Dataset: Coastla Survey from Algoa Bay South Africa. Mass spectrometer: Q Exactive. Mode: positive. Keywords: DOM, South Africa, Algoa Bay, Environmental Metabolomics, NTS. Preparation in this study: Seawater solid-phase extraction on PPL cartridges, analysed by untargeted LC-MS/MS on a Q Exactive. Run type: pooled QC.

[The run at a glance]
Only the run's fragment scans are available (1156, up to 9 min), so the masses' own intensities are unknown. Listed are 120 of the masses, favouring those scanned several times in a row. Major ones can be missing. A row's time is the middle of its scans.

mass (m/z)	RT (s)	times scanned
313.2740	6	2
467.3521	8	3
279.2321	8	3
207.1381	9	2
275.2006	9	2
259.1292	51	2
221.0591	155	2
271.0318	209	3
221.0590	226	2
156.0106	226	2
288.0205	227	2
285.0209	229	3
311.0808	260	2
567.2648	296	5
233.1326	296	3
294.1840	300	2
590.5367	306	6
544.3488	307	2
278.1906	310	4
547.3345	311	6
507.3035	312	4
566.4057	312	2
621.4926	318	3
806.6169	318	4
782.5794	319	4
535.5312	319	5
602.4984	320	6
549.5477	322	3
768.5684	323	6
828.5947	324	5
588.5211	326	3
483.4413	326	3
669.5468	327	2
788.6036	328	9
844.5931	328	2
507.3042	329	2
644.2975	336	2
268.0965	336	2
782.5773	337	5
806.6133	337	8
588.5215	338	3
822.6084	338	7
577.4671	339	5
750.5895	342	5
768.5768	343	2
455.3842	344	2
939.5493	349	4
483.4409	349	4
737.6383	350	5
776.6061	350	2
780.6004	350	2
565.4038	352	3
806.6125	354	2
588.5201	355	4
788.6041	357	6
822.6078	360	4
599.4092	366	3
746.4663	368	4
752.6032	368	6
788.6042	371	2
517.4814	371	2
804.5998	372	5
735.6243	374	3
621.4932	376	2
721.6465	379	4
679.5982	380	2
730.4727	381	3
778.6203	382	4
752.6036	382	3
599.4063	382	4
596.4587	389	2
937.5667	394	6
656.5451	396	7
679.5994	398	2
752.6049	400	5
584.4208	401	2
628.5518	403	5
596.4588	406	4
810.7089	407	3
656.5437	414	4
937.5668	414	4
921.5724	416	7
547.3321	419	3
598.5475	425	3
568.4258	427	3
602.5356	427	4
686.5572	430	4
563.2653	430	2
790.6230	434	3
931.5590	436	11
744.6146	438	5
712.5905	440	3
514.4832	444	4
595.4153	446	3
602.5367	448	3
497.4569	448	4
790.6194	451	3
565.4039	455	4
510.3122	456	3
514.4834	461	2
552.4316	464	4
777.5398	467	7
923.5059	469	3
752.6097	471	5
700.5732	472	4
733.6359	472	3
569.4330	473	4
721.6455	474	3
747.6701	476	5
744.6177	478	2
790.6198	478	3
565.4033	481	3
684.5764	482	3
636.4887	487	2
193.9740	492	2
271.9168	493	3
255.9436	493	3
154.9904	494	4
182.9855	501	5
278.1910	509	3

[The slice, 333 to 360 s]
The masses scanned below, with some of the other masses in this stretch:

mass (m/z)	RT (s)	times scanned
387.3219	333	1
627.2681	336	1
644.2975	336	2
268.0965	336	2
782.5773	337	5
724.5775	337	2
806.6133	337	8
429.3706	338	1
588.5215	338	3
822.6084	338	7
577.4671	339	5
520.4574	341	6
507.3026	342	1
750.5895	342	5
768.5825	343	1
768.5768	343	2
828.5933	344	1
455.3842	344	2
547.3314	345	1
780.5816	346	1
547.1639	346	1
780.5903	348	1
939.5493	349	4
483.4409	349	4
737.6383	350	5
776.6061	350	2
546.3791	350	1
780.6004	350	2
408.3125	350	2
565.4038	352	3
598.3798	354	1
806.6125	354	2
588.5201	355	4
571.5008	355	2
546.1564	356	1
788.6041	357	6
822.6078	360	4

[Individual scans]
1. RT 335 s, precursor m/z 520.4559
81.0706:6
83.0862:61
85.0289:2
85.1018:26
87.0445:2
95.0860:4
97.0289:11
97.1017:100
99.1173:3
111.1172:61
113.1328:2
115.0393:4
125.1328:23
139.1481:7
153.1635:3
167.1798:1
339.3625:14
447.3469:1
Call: Likely formula C29H58O6 ([M+NH4]+, ion C29H62NO6+).
Assigned peaks:
- 339.3625 C23H47O+
- 139.1481 C10H19+
- 125.1328 C9H17+
- 111.1172 C8H15+
- 97.1017 C7H13+
- 97.0289 C5H5O2+
- 95.0860 C7H11+
- 85.1018 C6H13+
- 83.0862 C6H11+
- 81.0706 C6H9+

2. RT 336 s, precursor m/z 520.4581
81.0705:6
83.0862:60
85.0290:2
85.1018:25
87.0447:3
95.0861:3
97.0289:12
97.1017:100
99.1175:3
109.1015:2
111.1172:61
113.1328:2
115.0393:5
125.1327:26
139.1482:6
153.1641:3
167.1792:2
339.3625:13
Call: Likely formula C29H58O6 ([M+NH4]+, ion C29H62NO6+).
Assigned peaks:
- 339.3625 C23H47O+
- 139.1482 C10H19+
- 125.1327 C9H17+
- 115.0393 C5H7O3+
- 111.1172 C8H15+
- 97.1017 C7H13+
- 97.0289 C5H5O2+
- 85.1018 C6H13+
- 83.0862 C6H11+
- 81.0705 C6H9+

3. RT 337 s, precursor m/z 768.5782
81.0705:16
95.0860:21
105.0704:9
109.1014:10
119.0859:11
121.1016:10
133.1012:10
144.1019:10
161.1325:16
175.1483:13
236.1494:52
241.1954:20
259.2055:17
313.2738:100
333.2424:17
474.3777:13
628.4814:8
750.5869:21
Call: DGTS or DGTA betaine lipid; DGTS 37:7; C47H77NO7; [M+H]+. Only the total of carbons and double bonds is known.
Assigned peaks:
- 474.3777 C26H52NO6+
- 333.2424 C21H33O3+
- 313.2738 C19H37O3+
- 259.2055 C18H27O+
- 241.1954 C18H25+
- 236.1494 C10H22NO5+
- 175.1483 C13H19+
- 161.1325 C12H17+
- 144.1019 C7H14NO2+
- 133.1012 C10H13+
- 121.1016 C9H13+
- 119.0859 C9H11+
- 109.1014 C8H13+
- 105.0704 C8H9+
- 95.0860 C7H11+
- 81.0705 C6H9+

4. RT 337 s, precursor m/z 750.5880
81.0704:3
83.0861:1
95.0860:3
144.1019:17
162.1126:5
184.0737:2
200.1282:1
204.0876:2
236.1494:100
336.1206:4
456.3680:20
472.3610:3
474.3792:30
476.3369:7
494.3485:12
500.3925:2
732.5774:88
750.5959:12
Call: Ion formula C44H80NO8+; adduct and structure open.
Assigned peaks:
- 750.5959 C44H80NO8+ precursor
- 732.5774 C44H78NO7+
- 494.3485 C28H48NO6+
- 476.3369 C28H46NO5+
- 474.3792 C26H52NO6+
- 456.3680 C26H50NO5+
- 236.1494 C10H22NO5+
- 162.1126 C7H16NO3+
- 144.1019 C7H14NO2+

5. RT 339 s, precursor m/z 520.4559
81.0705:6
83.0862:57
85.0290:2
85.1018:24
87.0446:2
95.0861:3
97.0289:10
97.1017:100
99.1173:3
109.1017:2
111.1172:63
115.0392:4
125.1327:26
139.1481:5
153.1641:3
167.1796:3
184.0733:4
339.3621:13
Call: Likely formula C29H58O6 ([M+NH4]+, ion C29H62NO6+).
Assigned peaks:
- 339.3621 C23H47O+
- 139.1481 C10H19+
- 125.1327 C9H17+
- 115.0392 C5H7O3+
- 111.1172 C8H15+
- 97.1017 C7H13+
- 97.0289 C5H5O2+
- 85.1018 C6H13+
- 83.0862 C6H11+
- 81.0705 C6H9+

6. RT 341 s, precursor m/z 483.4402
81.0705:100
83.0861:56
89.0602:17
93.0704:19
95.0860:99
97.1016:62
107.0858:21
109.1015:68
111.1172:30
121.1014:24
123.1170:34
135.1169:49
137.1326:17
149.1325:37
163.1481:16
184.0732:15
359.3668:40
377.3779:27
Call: Likely formula C30H58O4 ([M+H]+, ion C30H59O4+).
Assigned peaks:
- 377.3779 C26H49O+
- 163.1481 C12H19+
- 149.1325 C11H17+
- 137.1326 C10H17+
- 135.1169 C10H15+
- 123.1170 C9H15+
- 121.1014 C9H13+
- 111.1172 C8H15+
- 109.1015 C8H13+
- 107.0858 C8H11+
- 97.1016 C7H13+
- 95.0860 C7H11+
- 93.0704 C7H9+
- 83.0861 C6H11+
- 81.0705 C6H9+

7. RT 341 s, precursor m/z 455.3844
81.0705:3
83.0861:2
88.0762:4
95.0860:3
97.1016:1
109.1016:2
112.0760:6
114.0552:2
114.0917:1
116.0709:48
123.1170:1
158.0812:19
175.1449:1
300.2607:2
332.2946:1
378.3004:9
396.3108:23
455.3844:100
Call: Ion formula C26H51N2O4+; adduct and structure open.
Assigned peaks:
- 455.3844 C26H51N2O4+ precursor
- 396.3108 C23H42NO4+
- 378.3004 C23H40NO3+
- 158.0812 C7H12NO3+
- 116.0709 C5H10NO2+
- 114.0552 C5H8NO2+
- 112.0760 C6H10NO+
- 109.1016 C8H13+
- 95.0860 C7H11+
- 88.0762 C4H10NO+
- 81.0705 C6H9+

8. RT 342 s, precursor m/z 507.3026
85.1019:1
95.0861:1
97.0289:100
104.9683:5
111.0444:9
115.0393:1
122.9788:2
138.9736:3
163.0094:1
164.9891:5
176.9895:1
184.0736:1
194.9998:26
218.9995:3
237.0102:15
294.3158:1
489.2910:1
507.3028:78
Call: Fragments with one fitting formula: 111.0444 C6H7O2+, 97.0289 C5H5O2+. Tentative formulas, best first: C22H43N4O9+ 0.30. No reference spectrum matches.

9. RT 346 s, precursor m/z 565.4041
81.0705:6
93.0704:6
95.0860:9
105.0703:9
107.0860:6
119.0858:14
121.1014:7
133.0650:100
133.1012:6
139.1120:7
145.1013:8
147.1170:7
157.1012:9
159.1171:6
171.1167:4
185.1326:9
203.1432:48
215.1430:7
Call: C40H52O2, seen as [M+H]+. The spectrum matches Canthaxanthin (Euglenanone), CC(C=CC=C(C)C=CC1=C(C)C(=O)CCC1(C)C)=CC=CC=C(C)C=CC=C(C)C=CC1=C(C)C(=O)CCC1(C)C (MSI level 2). Stereochemistry is not determined.
Assigned peaks:
- 215.1430 C15H19O+
- 203.1432 C14H19O+ (piece *C=C(C)C=CC1=C(C)C(=O)CCC1(C)C)
- 185.1326 C14H17+
- 171.1167 C13H15+
- 159.1171 C12H15+
- 157.1012 C12H13+
- 147.1170 C11H15+
- 145.1013 C11H13+
- 139.1120 C9H15O+ (piece *C1=C(C)C(=O)CCC1(C)C)
- 133.1012 C10H13+
- 133.0650 C9H9O+
- 121.1014 C9H13+
- 119.0858 C9H11+
- 107.0860 C8H11+
- 105.0703 C8H9+
- 95.0860 C7H11+
- 93.0704 C7H9+
- 81.0705 C6H9+

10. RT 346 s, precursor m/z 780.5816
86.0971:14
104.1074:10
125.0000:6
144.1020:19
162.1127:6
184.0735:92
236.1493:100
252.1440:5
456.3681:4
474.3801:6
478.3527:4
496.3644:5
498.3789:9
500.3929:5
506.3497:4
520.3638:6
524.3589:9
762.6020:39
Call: Fragments are those of a DGTS or DGTA betaine lipid. Mass fits DGTS 38:8, C48H77NO7, as [M+H]+.
Assigned peaks:
- 524.3589 C29H50NO7+
- 520.3638 C30H50NO6+
- 500.3929 C28H54NO6+
- 498.3789 C28H52NO6+
- 496.3644 C28H50NO6+
- 474.3801 C26H52NO6+
- 252.1440 C10H22NO6+
- 236.1493 C10H22NO5+
- 162.1127 C7H16NO3+
- 144.1020 C7H14NO2+

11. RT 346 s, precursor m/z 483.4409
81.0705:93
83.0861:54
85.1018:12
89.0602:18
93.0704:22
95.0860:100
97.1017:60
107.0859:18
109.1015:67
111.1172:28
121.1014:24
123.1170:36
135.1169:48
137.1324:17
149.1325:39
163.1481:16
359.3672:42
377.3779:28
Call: Likely formula C30H58O4 ([M+H]+, ion C30H59O4+).
Assigned peaks:
- 377.3779 C26H49O+
- 163.1481 C12H19+
- 149.1325 C11H17+
- 137.1324 C10H17+
- 135.1169 C10H15+
- 123.1170 C9H15+
- 121.1014 C9H13+
- 111.1172 C8H15+
- 109.1015 C8H13+
- 107.0859 C8H11+
- 97.1017 C7H13+
- 95.0860 C7H11+
- 93.0704 C7H9+
- 85.1018 C6H13+
- 83.0861 C6H11+
- 81.0705 C6H9+

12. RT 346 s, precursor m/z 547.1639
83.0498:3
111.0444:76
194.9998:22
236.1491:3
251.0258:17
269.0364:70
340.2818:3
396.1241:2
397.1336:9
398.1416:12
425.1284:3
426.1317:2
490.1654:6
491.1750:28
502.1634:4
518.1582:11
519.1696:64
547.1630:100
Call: Neutral losses: CO to 519.1696. Fragments with one fitting formula: 111.0444 C6H7O2+. Formula: undetermined. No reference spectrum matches.

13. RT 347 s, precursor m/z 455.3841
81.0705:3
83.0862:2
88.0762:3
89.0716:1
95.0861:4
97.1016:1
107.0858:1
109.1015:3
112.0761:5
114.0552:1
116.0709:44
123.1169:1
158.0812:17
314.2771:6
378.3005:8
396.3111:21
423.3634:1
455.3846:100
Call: Ion formula C26H51N2O4+; adduct and structure open. Class: Carboxylic acids and derivatives.
Assigned peaks:
- 455.3846 C26H51N2O4+ precursor
- 396.3111 C23H42NO4+
- 378.3005 C23H40NO3+
- 158.0812 C7H12NO3+
- 116.0709 C5H10NO2+
- 112.0761 C6H10NO+
- 109.1015 C8H13+
- 95.0861 C7H11+
- 88.0762 C4H10NO+
- 83.0862 C6H11+
- 81.0705 C6H9+

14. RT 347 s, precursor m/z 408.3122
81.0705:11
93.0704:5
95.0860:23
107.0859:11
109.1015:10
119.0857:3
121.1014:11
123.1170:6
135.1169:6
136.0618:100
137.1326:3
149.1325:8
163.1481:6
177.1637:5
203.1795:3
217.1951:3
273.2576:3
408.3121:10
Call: Likely formula C25H37N5 ([M+H]+, ion C25H38N5+).
Chance of each structure for C25H37N5 [M+H]+:
- C=C1CCC2C(C)(C)CCCC2(C)C1CCC(C)=CCn1cnc2ncnc(N)c21 (in silico) 0.07
- CC(C)=CCCC(C)=CCCC(C)=CCCC(C)=CCn1cnc2ncnc(N)c21 0.05
- CC(=CCn1cnc2ncnc(N)c21)CCC1(C)C(C)CCC2(C)C(C)=CCCC21 (in silico) 0.04
- CC(=CCn1cnc2ncnc(N)c21)CCC1(C)C2=CCCC(C)(C)C2CCC1C (in silico) 0.03
- not listed 0.81
Assigned peaks:
- 408.3121 C25H38N5+ precursor
- 177.1637 C13H21+
- 163.1481 C12H19+
- 149.1325 C11H17+
- 136.0618 C5H6N5+
- 135.1169 C10H15+
- 123.1170 C9H15+
- 121.1014 C9H13+
- 109.1015 C8H13+
- 107.0859 C8H11+
- 95.0860 C7H11+
- 93.0704 C7H9+
- 81.0705 C6H9+

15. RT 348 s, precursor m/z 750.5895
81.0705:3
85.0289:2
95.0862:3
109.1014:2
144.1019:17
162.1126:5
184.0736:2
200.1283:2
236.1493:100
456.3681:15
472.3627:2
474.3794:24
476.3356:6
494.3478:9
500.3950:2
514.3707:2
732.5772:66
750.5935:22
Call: Ion formula C44H80NO8+; adduct and structure open.
Assigned peaks:
- 750.5935 C44H80NO8+ precursor
- 732.5772 C44H78NO7+
- 494.3478 C28H48NO6+
- 476.3356 C28H46NO5+
- 474.3794 C26H52NO6+
- 456.3681 C26H50NO5+
- 236.1493 C10H22NO5+
- 162.1126 C7H16NO3+
- 144.1019 C7H14NO2+

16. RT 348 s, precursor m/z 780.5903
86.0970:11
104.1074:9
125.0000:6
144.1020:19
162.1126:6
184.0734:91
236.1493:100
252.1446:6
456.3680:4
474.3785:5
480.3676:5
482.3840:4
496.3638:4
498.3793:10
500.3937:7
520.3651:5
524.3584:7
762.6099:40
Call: Ion formula probably C45H83NO7P+.

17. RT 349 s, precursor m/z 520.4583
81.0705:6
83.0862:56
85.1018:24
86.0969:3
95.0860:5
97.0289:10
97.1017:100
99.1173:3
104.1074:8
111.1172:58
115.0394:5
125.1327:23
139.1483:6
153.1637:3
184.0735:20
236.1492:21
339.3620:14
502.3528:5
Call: Ion formula C29H62NO6+; adduct and structure open.
Assigned peaks:
- 339.3620 C23H47O+
- 236.1492 C10H22NO5+
- 139.1483 C10H19+
- 125.1327 C9H17+
- 115.0394 C5H7O3+
- 111.1172 C8H15+
- 97.1017 C7H13+
- 97.0289 C5H5O2+
- 95.0860 C7H11+
- 85.1018 C6H13+
- 83.0862 C6H11+
- 81.0705 C6H9+

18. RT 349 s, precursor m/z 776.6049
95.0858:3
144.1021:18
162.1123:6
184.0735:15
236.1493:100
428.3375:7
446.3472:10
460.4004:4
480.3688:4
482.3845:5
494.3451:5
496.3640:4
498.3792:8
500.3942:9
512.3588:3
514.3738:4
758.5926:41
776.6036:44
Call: Neutral losses: H2O to 758.5926. Fragments with one fitting formula: 144.1021 C7H14NO2+. Formula: undetermined. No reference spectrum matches.

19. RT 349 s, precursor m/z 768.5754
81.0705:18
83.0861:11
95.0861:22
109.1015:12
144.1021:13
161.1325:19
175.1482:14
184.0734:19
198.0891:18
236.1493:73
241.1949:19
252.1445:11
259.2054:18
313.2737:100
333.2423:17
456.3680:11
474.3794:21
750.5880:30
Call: Fragments are those of a DGTS or DGTA betaine lipid. Mass fits DGTS 37:7, C47H77NO7, as [M+H]+. Sum composition; the individual chains are not resolved.
Assigned peaks:
- 474.3794 C26H52NO6+
- 456.3680 C26H50NO5+
- 333.2423 C21H33O3+
- 313.2737 C19H37O3+
- 259.2054 C18H27O+
- 252.1445 C10H22NO6+
- 241.1949 C18H25+
- 236.1493 C10H22NO5+
- 198.0891 C10H14O4+•
- 175.1482 C13H19+
- 161.1325 C12H17+
- 144.1021 C7H14NO2+
- 109.1015 C8H13+
- 95.0861 C7H11+
- 83.0861 C6H11+
- 81.0705 C6H9+

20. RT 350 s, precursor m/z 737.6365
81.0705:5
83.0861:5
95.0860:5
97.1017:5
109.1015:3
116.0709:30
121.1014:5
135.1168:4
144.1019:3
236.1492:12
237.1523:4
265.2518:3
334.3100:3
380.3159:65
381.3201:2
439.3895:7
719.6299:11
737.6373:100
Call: Fragments with one fitting formula: 135.1168 C10H15+, 121.1014 C9H13+, 116.0709 C5H10NO2+, 97.1017 C7H13+, 95.0860 C7H11+, 83.0861 C6H11+, 81.0705 C6H9+. Formula: undetermined. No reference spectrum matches.

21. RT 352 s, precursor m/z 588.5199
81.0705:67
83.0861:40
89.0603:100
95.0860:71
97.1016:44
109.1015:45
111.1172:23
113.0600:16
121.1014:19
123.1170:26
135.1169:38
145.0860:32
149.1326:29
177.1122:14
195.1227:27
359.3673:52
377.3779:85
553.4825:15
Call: Likely formula C34H66O6 ([M+NH4]+, ion C34H70NO6+).
Assigned peaks:
- 553.4825 C34H65O5+
- 195.1227 C8H19O5+
- 149.1326 C11H17+
- 145.0860 C7H13O3+
- 135.1169 C10H15+
- 123.1170 C9H15+
- 121.1014 C9H13+
- 113.0600 C6H9O2+
- 111.1172 C8H15+
- 109.1015 C8H13+
- 97.1016 C7H13+
- 95.0860 C7H11+
- 83.0861 C6H11+
- 81.0705 C6H9+

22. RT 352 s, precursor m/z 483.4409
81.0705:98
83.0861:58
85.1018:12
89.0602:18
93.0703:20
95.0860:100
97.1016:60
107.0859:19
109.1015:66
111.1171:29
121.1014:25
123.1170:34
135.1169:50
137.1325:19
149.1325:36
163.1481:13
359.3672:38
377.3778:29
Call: Likely formula C30H58O4 ([M+H]+, ion C30H59O4+). Class: Glycerolipids.
Assigned peaks:
- 377.3778 C26H49O+
- 163.1481 C12H19+
- 149.1325 C11H17+
- 137.1325 C10H17+
- 135.1169 C10H15+
- 123.1170 C9H15+
- 121.1014 C9H13+
- 111.1171 C8H15+
- 109.1015 C8H13+
- 107.0859 C8H11+
- 97.1016 C7H13+
- 95.0860 C7H11+
- 93.0703 C7H9+
- 85.1018 C6H13+
- 83.0861 C6H11+
- 81.0705 C6H9+

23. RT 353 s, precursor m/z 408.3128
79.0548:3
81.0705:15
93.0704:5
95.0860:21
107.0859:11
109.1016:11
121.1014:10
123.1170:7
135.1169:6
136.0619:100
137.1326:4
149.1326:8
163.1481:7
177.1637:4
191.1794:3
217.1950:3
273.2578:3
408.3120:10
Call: Likely formula C25H37N5 ([M+H]+, ion C25H38N5+).
Chance of each structure for C25H37N5 [M+H]+:
- C=C1CCC2C(C)(C)CCCC2(C)C1CCC(C)=CCn1cnc2ncnc(N)c21 (in silico) 0.07
- CC(C)=CCCC(C)=CCCC(C)=CCCC(C)=CCn1cnc2ncnc(N)c21 0.05
- CC(=CCn1cnc2ncnc(N)c21)CCC1(C)C(C)CCC2(C)C(C)=CCCC21 (in silico) 0.04
- CC(=CCn1cnc2ncnc(N)c21)CCC1(C)C2=CCCC(C)(C)C2CCC1C (in silico) 0.03
- not listed 0.81
Assigned peaks:
- 408.3120 C25H38N5+ precursor
- 177.1637 C13H21+
- 163.1481 C12H19+
- 149.1326 C11H17+
- 136.0619 C5H6N5+
- 135.1169 C10H15+
- 123.1170 C9H15+
- 121.1014 C9H13+
- 109.1016 C8H13+
- 107.0859 C8H11+
- 95.0860 C7H11+
- 93.0704 C7H9+
- 81.0705 C6H9+

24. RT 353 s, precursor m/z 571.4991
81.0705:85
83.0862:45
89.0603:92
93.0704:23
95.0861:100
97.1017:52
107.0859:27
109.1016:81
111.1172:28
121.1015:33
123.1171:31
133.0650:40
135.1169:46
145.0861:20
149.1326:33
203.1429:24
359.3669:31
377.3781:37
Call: Fragments with one fitting formula: 149.1326 C11H17+, 145.0861 C7H13O3+, 135.1169 C10H15+, 123.1171 C9H15+, 121.1015 C9H13+, 111.1172 C8H15+, 109.1016 C8H13+, 107.0859 C8H11+, 97.1017 C7H13+, 95.0861 C7H11+, 93.0704 C7H9+, 89.0603 C4H9O2+, 83.0862 C6H11+, 81.0705 C6H9+. Often a marker: 89.0603 (polyethylene glycol unit); isomers are possible. Formula: undetermined. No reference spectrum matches.

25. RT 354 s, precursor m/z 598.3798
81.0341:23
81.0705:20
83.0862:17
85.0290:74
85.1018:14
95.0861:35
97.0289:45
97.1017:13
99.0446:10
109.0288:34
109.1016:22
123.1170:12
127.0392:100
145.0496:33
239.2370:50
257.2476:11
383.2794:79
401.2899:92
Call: Likely formula C28H52O12 ([M+NH4]+, ion C28H56NO12+).
Assigned peaks:
- 401.2899 C22H41O6+
- 257.2476 C16H33O2+
- 239.2370 C16H31O+
- 145.0496 C6H9O4+
- 127.0392 C6H7O3+
- 123.1170 C9H15+
- 109.1016 C8H13+
- 109.0288 C6H5O2+
- 99.0446 C5H7O2+
- 97.1017 C7H13+
- 97.0289 C5H5O2+
- 95.0861 C7H11+
- 85.1018 C6H13+
- 85.0290 C4H5O2+
- 83.0862 C6H11+
- 81.0705 C6H9+
- 81.0341 C5H5O+

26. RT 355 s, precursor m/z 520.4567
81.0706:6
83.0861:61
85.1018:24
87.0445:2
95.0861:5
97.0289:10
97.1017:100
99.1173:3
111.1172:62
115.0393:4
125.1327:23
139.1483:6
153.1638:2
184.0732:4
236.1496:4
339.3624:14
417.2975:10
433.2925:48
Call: Likely formula C29H58O6 ([M+NH4]+, ion C29H62NO6+).
Assigned peaks:
- 339.3624 C23H47O+
- 139.1483 C10H19+
- 125.1327 C9H17+
- 115.0393 C5H7O3+
- 111.1172 C8H15+
- 97.1017 C7H13+
- 97.0289 C5H5O2+
- 95.0861 C7H11+
- 85.1018 C6H13+
- 83.0861 C6H11+
- 81.0706 C6H9+

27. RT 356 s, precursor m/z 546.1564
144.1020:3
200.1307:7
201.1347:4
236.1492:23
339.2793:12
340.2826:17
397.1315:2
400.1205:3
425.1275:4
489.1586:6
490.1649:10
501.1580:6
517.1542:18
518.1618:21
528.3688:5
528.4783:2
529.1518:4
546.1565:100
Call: Neutral losses: CO to 518.1618. Fragments with one fitting formula: 144.1020 C7H14NO2+. Formula: undetermined. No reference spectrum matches.

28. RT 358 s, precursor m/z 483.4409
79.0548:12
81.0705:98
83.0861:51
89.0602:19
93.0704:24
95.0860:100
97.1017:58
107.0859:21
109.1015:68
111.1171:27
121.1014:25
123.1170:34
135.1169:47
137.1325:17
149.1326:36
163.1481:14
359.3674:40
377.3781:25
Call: Likely formula C30H58O4 ([M+H]+, ion C30H59O4+).
Assigned peaks:
- 377.3781 C26H49O+
- 163.1481 C12H19+
- 149.1326 C11H17+
- 137.1325 C10H17+
- 135.1169 C10H15+
- 123.1170 C9H15+
- 121.1014 C9H13+
- 111.1171 C8H15+
- 109.1015 C8H13+
- 107.0859 C8H11+
- 97.1017 C7H13+
- 95.0860 C7H11+
- 93.0704 C7H9+
- 83.0861 C6H11+
- 81.0705 C6H9+
- 79.0548 C6H7+

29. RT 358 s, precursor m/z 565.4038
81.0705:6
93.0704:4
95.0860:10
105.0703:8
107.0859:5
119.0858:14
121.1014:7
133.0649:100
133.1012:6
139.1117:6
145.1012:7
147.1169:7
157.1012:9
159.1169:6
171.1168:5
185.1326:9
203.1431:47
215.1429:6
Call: [M+H]+, C40H52O2, CC1(C)CCC(=O)C(C)=C1C=CC(C)=CC=CC(C)=CC=CC=C(C)C=CC=C(C)C=CC1=C(C)C(=O)CCC1(C)C, Canthaxanthin (Euglenanone) [level 2] A positional isomer or stereoisomer could give the same spectrum.
Assigned peaks:
- 215.1429 C15H19O+
- 203.1431 C14H19O+ (piece *C=C(C)C=CC1=C(C)C(=O)CCC1(C)C)
- 185.1326 C14H17+
- 171.1168 C13H15+
- 159.1169 C12H15+
- 157.1012 C12H13+
- 147.1169 C11H15+
- 145.1012 C11H13+
- 139.1117 C9H15O+ (piece *C1=C(C)C(=O)CCC1(C)C)
- 133.1012 C10H13+
- 133.0649 C9H9O+
- 121.1014 C9H13+
- 119.0858 C9H11+
- 107.0859 C8H11+
- 105.0703 C8H9+
- 95.0860 C7H11+
- 93.0704 C7H9+
- 81.0705 C6H9+

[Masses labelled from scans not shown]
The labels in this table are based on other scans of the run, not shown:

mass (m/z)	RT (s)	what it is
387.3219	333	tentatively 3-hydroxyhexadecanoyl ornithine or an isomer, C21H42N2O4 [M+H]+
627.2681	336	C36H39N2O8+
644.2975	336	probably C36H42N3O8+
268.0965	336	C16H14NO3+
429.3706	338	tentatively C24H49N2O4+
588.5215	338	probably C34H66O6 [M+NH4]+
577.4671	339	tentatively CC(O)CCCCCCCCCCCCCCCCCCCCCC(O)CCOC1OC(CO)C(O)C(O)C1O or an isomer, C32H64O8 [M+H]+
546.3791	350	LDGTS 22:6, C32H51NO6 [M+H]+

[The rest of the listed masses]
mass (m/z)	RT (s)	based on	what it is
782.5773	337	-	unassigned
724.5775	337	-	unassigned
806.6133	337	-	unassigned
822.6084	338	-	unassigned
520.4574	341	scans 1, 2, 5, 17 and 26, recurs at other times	probably C29H58O6 [M+NH4]+ (perhaps background, or a peak's tail)
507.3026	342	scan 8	unassigned
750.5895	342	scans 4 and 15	C44H80NO8+
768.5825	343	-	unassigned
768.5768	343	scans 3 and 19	DGTS 37:7, C47H77NO7 [M+H]+
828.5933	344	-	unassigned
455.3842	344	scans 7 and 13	C26H51N2O4+
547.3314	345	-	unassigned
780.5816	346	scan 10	DGTS 38:8, C48H77NO7 [M+H]+
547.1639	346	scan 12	unassigned
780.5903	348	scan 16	tentatively C45H83NO7P+
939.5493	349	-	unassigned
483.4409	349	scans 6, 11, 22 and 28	probably C30H58O4 [M+H]+
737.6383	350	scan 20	unassigned
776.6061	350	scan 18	unassigned
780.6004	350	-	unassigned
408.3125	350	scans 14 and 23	probably C25H37N5 [M+H]+
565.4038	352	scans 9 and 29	putatively Canthaxanthin (Euglenanone), C40H52O2 [M+H]+
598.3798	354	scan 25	probably C28H52O12 [M+NH4]+
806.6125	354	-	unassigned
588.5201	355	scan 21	probably C34H66O6 [M+NH4]+
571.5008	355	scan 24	unassigned
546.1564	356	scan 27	unassigned
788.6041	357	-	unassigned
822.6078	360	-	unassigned